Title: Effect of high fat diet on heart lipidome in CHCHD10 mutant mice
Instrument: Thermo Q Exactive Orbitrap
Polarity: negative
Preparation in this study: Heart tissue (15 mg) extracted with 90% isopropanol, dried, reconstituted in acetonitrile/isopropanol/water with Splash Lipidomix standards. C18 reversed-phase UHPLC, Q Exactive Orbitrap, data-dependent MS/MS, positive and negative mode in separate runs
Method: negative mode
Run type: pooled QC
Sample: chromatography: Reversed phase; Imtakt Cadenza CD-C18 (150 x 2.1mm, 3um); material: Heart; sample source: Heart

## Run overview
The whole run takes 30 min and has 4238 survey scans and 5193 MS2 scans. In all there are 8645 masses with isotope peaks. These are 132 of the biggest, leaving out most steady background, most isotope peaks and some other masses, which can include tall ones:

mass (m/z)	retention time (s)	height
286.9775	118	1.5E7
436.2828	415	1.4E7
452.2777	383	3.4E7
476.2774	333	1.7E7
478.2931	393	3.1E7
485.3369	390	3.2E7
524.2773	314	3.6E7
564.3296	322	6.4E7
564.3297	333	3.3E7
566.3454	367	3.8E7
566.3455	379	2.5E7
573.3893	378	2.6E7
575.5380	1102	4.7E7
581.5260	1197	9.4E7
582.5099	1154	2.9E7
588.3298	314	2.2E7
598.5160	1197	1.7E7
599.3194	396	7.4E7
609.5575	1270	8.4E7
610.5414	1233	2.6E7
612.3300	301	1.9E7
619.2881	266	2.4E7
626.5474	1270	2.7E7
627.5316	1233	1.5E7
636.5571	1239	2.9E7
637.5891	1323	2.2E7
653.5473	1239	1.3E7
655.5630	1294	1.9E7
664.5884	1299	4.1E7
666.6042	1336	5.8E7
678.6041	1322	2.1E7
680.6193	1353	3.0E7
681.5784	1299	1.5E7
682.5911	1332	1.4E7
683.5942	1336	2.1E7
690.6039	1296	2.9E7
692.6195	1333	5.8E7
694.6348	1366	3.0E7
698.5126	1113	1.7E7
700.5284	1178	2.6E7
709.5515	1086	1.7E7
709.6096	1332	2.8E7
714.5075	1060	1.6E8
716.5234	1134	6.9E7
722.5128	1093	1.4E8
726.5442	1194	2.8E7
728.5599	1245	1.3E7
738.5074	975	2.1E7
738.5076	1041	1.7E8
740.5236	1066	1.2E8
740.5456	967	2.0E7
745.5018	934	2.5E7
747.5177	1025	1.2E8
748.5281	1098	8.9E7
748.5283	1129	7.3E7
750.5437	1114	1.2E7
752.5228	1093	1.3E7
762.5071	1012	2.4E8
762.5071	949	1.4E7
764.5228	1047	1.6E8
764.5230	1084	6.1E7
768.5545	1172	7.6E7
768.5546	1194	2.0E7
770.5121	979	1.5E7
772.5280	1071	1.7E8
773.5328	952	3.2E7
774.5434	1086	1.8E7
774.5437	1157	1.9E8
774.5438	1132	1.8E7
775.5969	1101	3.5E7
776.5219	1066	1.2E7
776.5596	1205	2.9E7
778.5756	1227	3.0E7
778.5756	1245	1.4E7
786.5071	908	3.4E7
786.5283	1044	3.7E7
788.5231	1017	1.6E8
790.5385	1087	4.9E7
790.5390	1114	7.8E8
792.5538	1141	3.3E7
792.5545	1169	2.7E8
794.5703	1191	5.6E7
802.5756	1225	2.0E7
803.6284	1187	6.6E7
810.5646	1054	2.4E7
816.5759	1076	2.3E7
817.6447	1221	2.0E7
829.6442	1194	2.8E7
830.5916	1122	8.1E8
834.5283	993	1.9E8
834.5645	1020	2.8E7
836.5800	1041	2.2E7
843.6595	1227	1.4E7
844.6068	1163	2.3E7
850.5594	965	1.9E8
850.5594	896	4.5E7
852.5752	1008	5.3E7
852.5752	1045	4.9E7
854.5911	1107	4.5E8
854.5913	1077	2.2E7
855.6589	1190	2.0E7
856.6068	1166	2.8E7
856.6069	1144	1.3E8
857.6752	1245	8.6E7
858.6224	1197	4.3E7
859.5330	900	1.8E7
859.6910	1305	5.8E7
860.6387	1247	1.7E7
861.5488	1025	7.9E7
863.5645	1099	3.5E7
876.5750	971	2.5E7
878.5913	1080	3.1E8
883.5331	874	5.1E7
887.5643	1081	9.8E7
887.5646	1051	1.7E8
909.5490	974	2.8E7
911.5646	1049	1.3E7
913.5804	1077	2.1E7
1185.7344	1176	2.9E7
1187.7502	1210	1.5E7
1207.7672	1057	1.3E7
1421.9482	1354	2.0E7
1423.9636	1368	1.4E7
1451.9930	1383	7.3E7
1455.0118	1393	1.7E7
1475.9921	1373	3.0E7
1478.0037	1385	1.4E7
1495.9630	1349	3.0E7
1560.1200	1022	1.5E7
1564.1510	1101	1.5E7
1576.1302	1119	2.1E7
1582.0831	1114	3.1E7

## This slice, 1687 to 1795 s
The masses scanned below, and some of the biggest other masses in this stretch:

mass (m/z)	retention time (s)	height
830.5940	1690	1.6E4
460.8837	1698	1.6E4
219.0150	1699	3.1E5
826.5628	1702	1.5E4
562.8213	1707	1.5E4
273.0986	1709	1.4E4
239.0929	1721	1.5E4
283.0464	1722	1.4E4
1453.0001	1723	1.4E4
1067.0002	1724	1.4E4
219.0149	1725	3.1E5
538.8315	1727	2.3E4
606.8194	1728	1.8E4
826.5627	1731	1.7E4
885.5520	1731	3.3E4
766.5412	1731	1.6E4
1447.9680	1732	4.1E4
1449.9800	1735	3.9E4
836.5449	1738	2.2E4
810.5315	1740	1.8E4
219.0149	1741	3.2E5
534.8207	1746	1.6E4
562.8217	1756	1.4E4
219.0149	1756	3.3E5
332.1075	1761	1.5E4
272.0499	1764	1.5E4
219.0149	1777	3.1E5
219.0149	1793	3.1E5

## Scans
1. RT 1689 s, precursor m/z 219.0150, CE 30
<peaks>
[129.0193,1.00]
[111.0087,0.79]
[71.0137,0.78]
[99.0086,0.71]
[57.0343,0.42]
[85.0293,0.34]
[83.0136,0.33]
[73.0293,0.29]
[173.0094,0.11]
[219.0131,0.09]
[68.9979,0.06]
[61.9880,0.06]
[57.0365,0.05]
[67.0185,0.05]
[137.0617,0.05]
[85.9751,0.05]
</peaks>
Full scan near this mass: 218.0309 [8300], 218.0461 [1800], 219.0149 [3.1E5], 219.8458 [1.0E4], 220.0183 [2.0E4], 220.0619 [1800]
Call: The ion is C7H7O8-.
Peaks: m/z 57.0343 C3H5O-; m/z 67.0185 C4H3O-; m/z 68.9979 C3HO2-; m/z 71.0137 C3H3O2-; m/z 73.0293 C3H5O2-; m/z 83.0136 C4H3O2-; m/z 85.0293 C4H5O2-; m/z 99.0086 C4H3O3-; m/z 111.0087 C5H3O3-; m/z 129.0193 C5H5O4- (C2H2O4 lost); m/z 173.0094 C6H5O6- (CH2O2 lost); m/z 219.0131 precursor

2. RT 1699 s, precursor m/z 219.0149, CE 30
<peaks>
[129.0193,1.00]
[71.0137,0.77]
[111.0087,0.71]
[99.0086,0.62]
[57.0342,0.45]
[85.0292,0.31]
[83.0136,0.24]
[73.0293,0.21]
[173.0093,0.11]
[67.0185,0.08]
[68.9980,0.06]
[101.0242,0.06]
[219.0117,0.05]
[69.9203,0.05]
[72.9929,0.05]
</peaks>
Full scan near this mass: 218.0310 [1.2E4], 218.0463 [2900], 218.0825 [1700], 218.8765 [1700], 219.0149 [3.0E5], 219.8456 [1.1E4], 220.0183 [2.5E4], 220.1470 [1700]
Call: The ion is C7H7O8-.
Peaks: m/z 57.0342 C3H5O-; m/z 67.0185 C4H3O-; m/z 68.9980 C3HO2-; m/z 71.0137 C3H3O2-; m/z 72.9929 C2HO3-; m/z 73.0293 C3H5O2-; m/z 83.0136 C4H3O2-; m/z 85.0292 C4H5O2-; m/z 99.0086 C4H3O3-; m/z 101.0242 C4H5O3-; m/z 111.0087 C5H3O3-; m/z 129.0193 C5H5O4- (C2H2O4 lost); m/z 173.0093 C6H5O6- (CH2O2 lost)

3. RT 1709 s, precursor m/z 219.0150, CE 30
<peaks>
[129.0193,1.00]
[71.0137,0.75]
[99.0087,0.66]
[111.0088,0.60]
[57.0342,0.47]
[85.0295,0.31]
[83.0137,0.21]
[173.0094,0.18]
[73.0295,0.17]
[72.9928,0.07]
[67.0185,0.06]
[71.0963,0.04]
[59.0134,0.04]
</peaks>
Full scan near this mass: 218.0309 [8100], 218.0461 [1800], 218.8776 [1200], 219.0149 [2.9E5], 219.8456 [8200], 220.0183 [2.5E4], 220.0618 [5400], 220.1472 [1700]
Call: The ion is C7H7O8-.
Peaks: m/z 57.0342 C3H5O-; m/z 67.0185 C4H3O-; m/z 71.0137 C3H3O2-; m/z 72.9928 C2HO3-; m/z 73.0295 C3H5O2-; m/z 83.0137 C4H3O2-; m/z 85.0295 C4H5O2-; m/z 99.0087 C4H3O3-; m/z 111.0088 C5H3O3-; m/z 129.0193 C5H5O4- (C2H2O4 lost); m/z 173.0094 C6H5O6- (CH2O2 lost)

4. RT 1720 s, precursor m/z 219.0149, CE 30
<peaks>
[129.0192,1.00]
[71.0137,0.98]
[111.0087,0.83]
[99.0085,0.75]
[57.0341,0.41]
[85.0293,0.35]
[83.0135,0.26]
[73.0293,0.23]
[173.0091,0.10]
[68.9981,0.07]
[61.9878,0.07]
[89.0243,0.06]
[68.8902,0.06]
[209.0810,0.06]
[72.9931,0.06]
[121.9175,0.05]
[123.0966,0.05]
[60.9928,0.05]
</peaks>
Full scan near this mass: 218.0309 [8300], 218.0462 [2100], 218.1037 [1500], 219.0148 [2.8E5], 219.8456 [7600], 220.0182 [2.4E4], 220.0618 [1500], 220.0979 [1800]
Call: The ion is C7H7O8-.
Peaks: m/z 57.0341 C3H5O-; m/z 60.9928 CHO3-; m/z 68.9981 C3HO2-; m/z 71.0137 C3H3O2-; m/z 72.9931 C2HO3-; m/z 73.0293 C3H5O2-; m/z 83.0135 C4H3O2-; m/z 85.0293 C4H5O2-; m/z 89.0243 C3H5O3-; m/z 99.0085 C4H3O3-; m/z 111.0087 C5H3O3-; m/z 129.0192 C5H5O4- (C2H2O4 lost); m/z 173.0091 C6H5O6- (CH2O2 lost)

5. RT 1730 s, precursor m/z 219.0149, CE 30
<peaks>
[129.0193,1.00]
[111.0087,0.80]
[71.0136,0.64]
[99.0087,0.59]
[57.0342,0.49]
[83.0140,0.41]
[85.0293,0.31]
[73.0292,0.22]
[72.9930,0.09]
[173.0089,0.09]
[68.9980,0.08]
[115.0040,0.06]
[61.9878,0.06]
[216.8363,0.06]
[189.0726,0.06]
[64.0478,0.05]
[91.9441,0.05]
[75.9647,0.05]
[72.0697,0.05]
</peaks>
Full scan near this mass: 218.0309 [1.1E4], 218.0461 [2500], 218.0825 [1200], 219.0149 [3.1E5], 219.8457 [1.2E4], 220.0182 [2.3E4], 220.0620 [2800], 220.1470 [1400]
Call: The ion is C7H7O8-.
Peaks: m/z 57.0342 C3H5O-; m/z 68.9980 C3HO2-; m/z 71.0136 C3H3O2-; m/z 72.9930 C2HO3-; m/z 73.0292 C3H5O2-; m/z 83.0140 C4H3O2-; m/z 85.0293 C4H5O2-; m/z 99.0087 C4H3O3-; m/z 111.0087 C5H3O3-; m/z 115.0040 C4H3O4-; m/z 129.0193 C5H5O4- (C2H2O4 lost); m/z 173.0089 C6H5O6- (CH2O2 lost)

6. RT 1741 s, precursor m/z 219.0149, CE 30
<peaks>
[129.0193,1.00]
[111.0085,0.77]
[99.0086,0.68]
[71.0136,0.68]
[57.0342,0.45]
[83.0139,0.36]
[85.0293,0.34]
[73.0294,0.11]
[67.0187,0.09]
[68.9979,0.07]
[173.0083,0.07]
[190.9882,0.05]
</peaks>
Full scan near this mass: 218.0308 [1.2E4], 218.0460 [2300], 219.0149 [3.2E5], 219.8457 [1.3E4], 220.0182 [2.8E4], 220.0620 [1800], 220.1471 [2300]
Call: The ion is C7H7O8-.
Peaks: m/z 57.0342 C3H5O-; m/z 67.0187 C4H3O-; m/z 68.9979 C3HO2-; m/z 71.0136 C3H3O2-; m/z 73.0294 C3H5O2-; m/z 83.0139 C4H3O2-; m/z 85.0293 C4H5O2-; m/z 99.0086 C4H3O3-; m/z 111.0085 C5H3O3-; m/z 129.0193 C5H5O4- (C2H2O4 lost); m/z 173.0083 C6H5O6- (CH2O2 lost)

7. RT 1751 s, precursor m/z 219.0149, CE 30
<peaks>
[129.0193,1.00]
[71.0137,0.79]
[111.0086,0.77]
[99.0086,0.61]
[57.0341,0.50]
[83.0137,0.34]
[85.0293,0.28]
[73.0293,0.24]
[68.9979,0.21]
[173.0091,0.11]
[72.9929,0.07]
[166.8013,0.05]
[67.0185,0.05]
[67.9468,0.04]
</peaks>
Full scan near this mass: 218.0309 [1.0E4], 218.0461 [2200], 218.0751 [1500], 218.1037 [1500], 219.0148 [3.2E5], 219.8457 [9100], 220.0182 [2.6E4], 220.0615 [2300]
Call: The ion is C7H7O8-.
Peaks: m/z 57.0341 C3H5O-; m/z 67.0185 C4H3O-; m/z 68.9979 C3HO2-; m/z 71.0137 C3H3O2-; m/z 72.9929 C2HO3-; m/z 73.0293 C3H5O2-; m/z 83.0137 C4H3O2-; m/z 85.0293 C4H5O2-; m/z 99.0086 C4H3O3-; m/z 111.0086 C5H3O3-; m/z 129.0193 C5H5O4- (C2H2O4 lost); m/z 173.0091 C6H5O6- (CH2O2 lost)

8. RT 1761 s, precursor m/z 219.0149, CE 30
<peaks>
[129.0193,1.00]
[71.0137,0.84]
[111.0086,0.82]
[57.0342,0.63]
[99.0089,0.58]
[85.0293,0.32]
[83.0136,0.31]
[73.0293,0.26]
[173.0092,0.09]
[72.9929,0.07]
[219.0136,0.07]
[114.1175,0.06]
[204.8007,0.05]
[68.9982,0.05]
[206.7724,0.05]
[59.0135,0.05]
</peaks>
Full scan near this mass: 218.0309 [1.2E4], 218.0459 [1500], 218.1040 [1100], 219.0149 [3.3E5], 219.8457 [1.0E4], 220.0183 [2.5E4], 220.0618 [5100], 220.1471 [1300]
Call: The ion is C7H7O8-.
Peaks: m/z 57.0342 C3H5O-; m/z 59.0135 C2H3O2-; m/z 68.9982 C3HO2-; m/z 71.0137 C3H3O2-; m/z 72.9929 C2HO3-; m/z 73.0293 C3H5O2-; m/z 83.0136 C4H3O2-; m/z 85.0293 C4H5O2-; m/z 99.0089 C4H3O3-; m/z 111.0086 C5H3O3-; m/z 129.0193 C5H5O4- (C2H2O4 lost); m/z 173.0092 C6H5O6- (CH2O2 lost); m/z 219.0136 precursor

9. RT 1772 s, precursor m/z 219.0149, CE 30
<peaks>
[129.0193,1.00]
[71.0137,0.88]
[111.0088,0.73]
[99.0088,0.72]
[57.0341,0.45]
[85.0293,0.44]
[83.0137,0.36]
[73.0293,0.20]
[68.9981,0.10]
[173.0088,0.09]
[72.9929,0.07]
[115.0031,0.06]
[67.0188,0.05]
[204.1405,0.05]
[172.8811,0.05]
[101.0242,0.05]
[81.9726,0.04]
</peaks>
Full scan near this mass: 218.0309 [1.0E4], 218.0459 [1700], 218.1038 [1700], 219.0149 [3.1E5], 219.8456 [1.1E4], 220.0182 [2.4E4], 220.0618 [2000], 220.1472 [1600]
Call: The ion is C7H7O8-.
Peaks: m/z 57.0341 C3H5O-; m/z 67.0188 C4H3O-; m/z 68.9981 C3HO2-; m/z 71.0137 C3H3O2-; m/z 72.9929 C2HO3-; m/z 73.0293 C3H5O2-; m/z 83.0137 C4H3O2-; m/z 85.0293 C4H5O2-; m/z 99.0088 C4H3O3-; m/z 101.0242 C4H5O3-; m/z 111.0088 C5H3O3-; m/z 115.0031 C4H3O4-; m/z 129.0193 C5H5O4- (C2H2O4 lost); m/z 173.0088 C6H5O6- (CH2O2 lost)

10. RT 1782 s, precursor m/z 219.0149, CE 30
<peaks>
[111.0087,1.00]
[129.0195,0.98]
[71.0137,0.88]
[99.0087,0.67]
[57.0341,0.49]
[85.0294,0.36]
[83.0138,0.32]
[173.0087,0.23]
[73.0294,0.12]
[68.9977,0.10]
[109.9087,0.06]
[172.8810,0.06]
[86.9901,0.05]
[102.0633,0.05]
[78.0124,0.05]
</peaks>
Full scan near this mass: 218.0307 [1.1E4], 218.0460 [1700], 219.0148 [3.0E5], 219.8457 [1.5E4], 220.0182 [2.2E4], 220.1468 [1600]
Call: The ion is C7H7O8-.
Peaks: m/z 57.0341 C3H5O-; m/z 68.9977 C3HO2-; m/z 71.0137 C3H3O2-; m/z 73.0294 C3H5O2-; m/z 83.0138 C4H3O2-; m/z 85.0294 C4H5O2-; m/z 99.0087 C4H3O3-; m/z 111.0087 C5H3O3-; m/z 129.0195 C5H5O4- (C2H2O4 lost); m/z 173.0087 C6H5O6- (CH2O2 lost)

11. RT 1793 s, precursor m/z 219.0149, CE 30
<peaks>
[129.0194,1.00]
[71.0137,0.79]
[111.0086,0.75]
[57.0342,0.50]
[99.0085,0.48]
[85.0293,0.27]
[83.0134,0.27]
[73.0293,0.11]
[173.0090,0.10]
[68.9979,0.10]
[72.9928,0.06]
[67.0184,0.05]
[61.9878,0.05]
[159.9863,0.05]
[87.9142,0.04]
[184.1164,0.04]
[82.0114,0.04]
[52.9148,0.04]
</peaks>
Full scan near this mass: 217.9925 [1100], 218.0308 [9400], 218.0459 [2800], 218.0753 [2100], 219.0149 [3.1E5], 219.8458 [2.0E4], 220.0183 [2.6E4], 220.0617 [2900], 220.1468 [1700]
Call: The ion is C7H7O8-.
Peaks: m/z 57.0342 C3H5O-; m/z 67.0184 C4H3O-; m/z 68.9979 C3HO2-; m/z 71.0137 C3H3O2-; m/z 72.9928 C2HO3-; m/z 73.0293 C3H5O2-; m/z 83.0134 C4H3O2-; m/z 85.0293 C4H5O2-; m/z 99.0085 C4H3O3-; m/z 111.0086 C5H3O3-; m/z 129.0194 C5H5O4- (C2H2O4 lost); m/z 173.0090 C6H5O6- (CH2O2 lost)

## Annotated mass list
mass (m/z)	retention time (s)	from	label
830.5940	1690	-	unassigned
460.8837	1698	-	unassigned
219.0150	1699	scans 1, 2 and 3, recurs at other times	C7H7O8- (perhaps background, or a peak's tail)
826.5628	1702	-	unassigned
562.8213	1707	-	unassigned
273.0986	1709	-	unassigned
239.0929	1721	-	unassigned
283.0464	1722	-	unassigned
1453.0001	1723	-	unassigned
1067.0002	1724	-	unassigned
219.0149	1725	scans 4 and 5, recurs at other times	C7H7O8- (perhaps background, or a peak's tail)
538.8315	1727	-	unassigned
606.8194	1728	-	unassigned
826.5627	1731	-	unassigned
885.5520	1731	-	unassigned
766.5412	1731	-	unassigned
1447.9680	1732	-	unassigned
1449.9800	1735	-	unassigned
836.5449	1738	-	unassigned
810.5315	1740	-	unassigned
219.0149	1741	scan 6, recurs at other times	C7H7O8- (perhaps background, or a peak's tail)
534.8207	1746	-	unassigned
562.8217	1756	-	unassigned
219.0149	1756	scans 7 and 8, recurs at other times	C7H7O8- (perhaps background, or a peak's tail)
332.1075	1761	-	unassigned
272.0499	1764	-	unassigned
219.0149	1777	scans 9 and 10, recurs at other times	C7H7O8- (perhaps background, or a peak's tail)
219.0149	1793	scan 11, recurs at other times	C7H7O8- (perhaps background, or a peak's tail)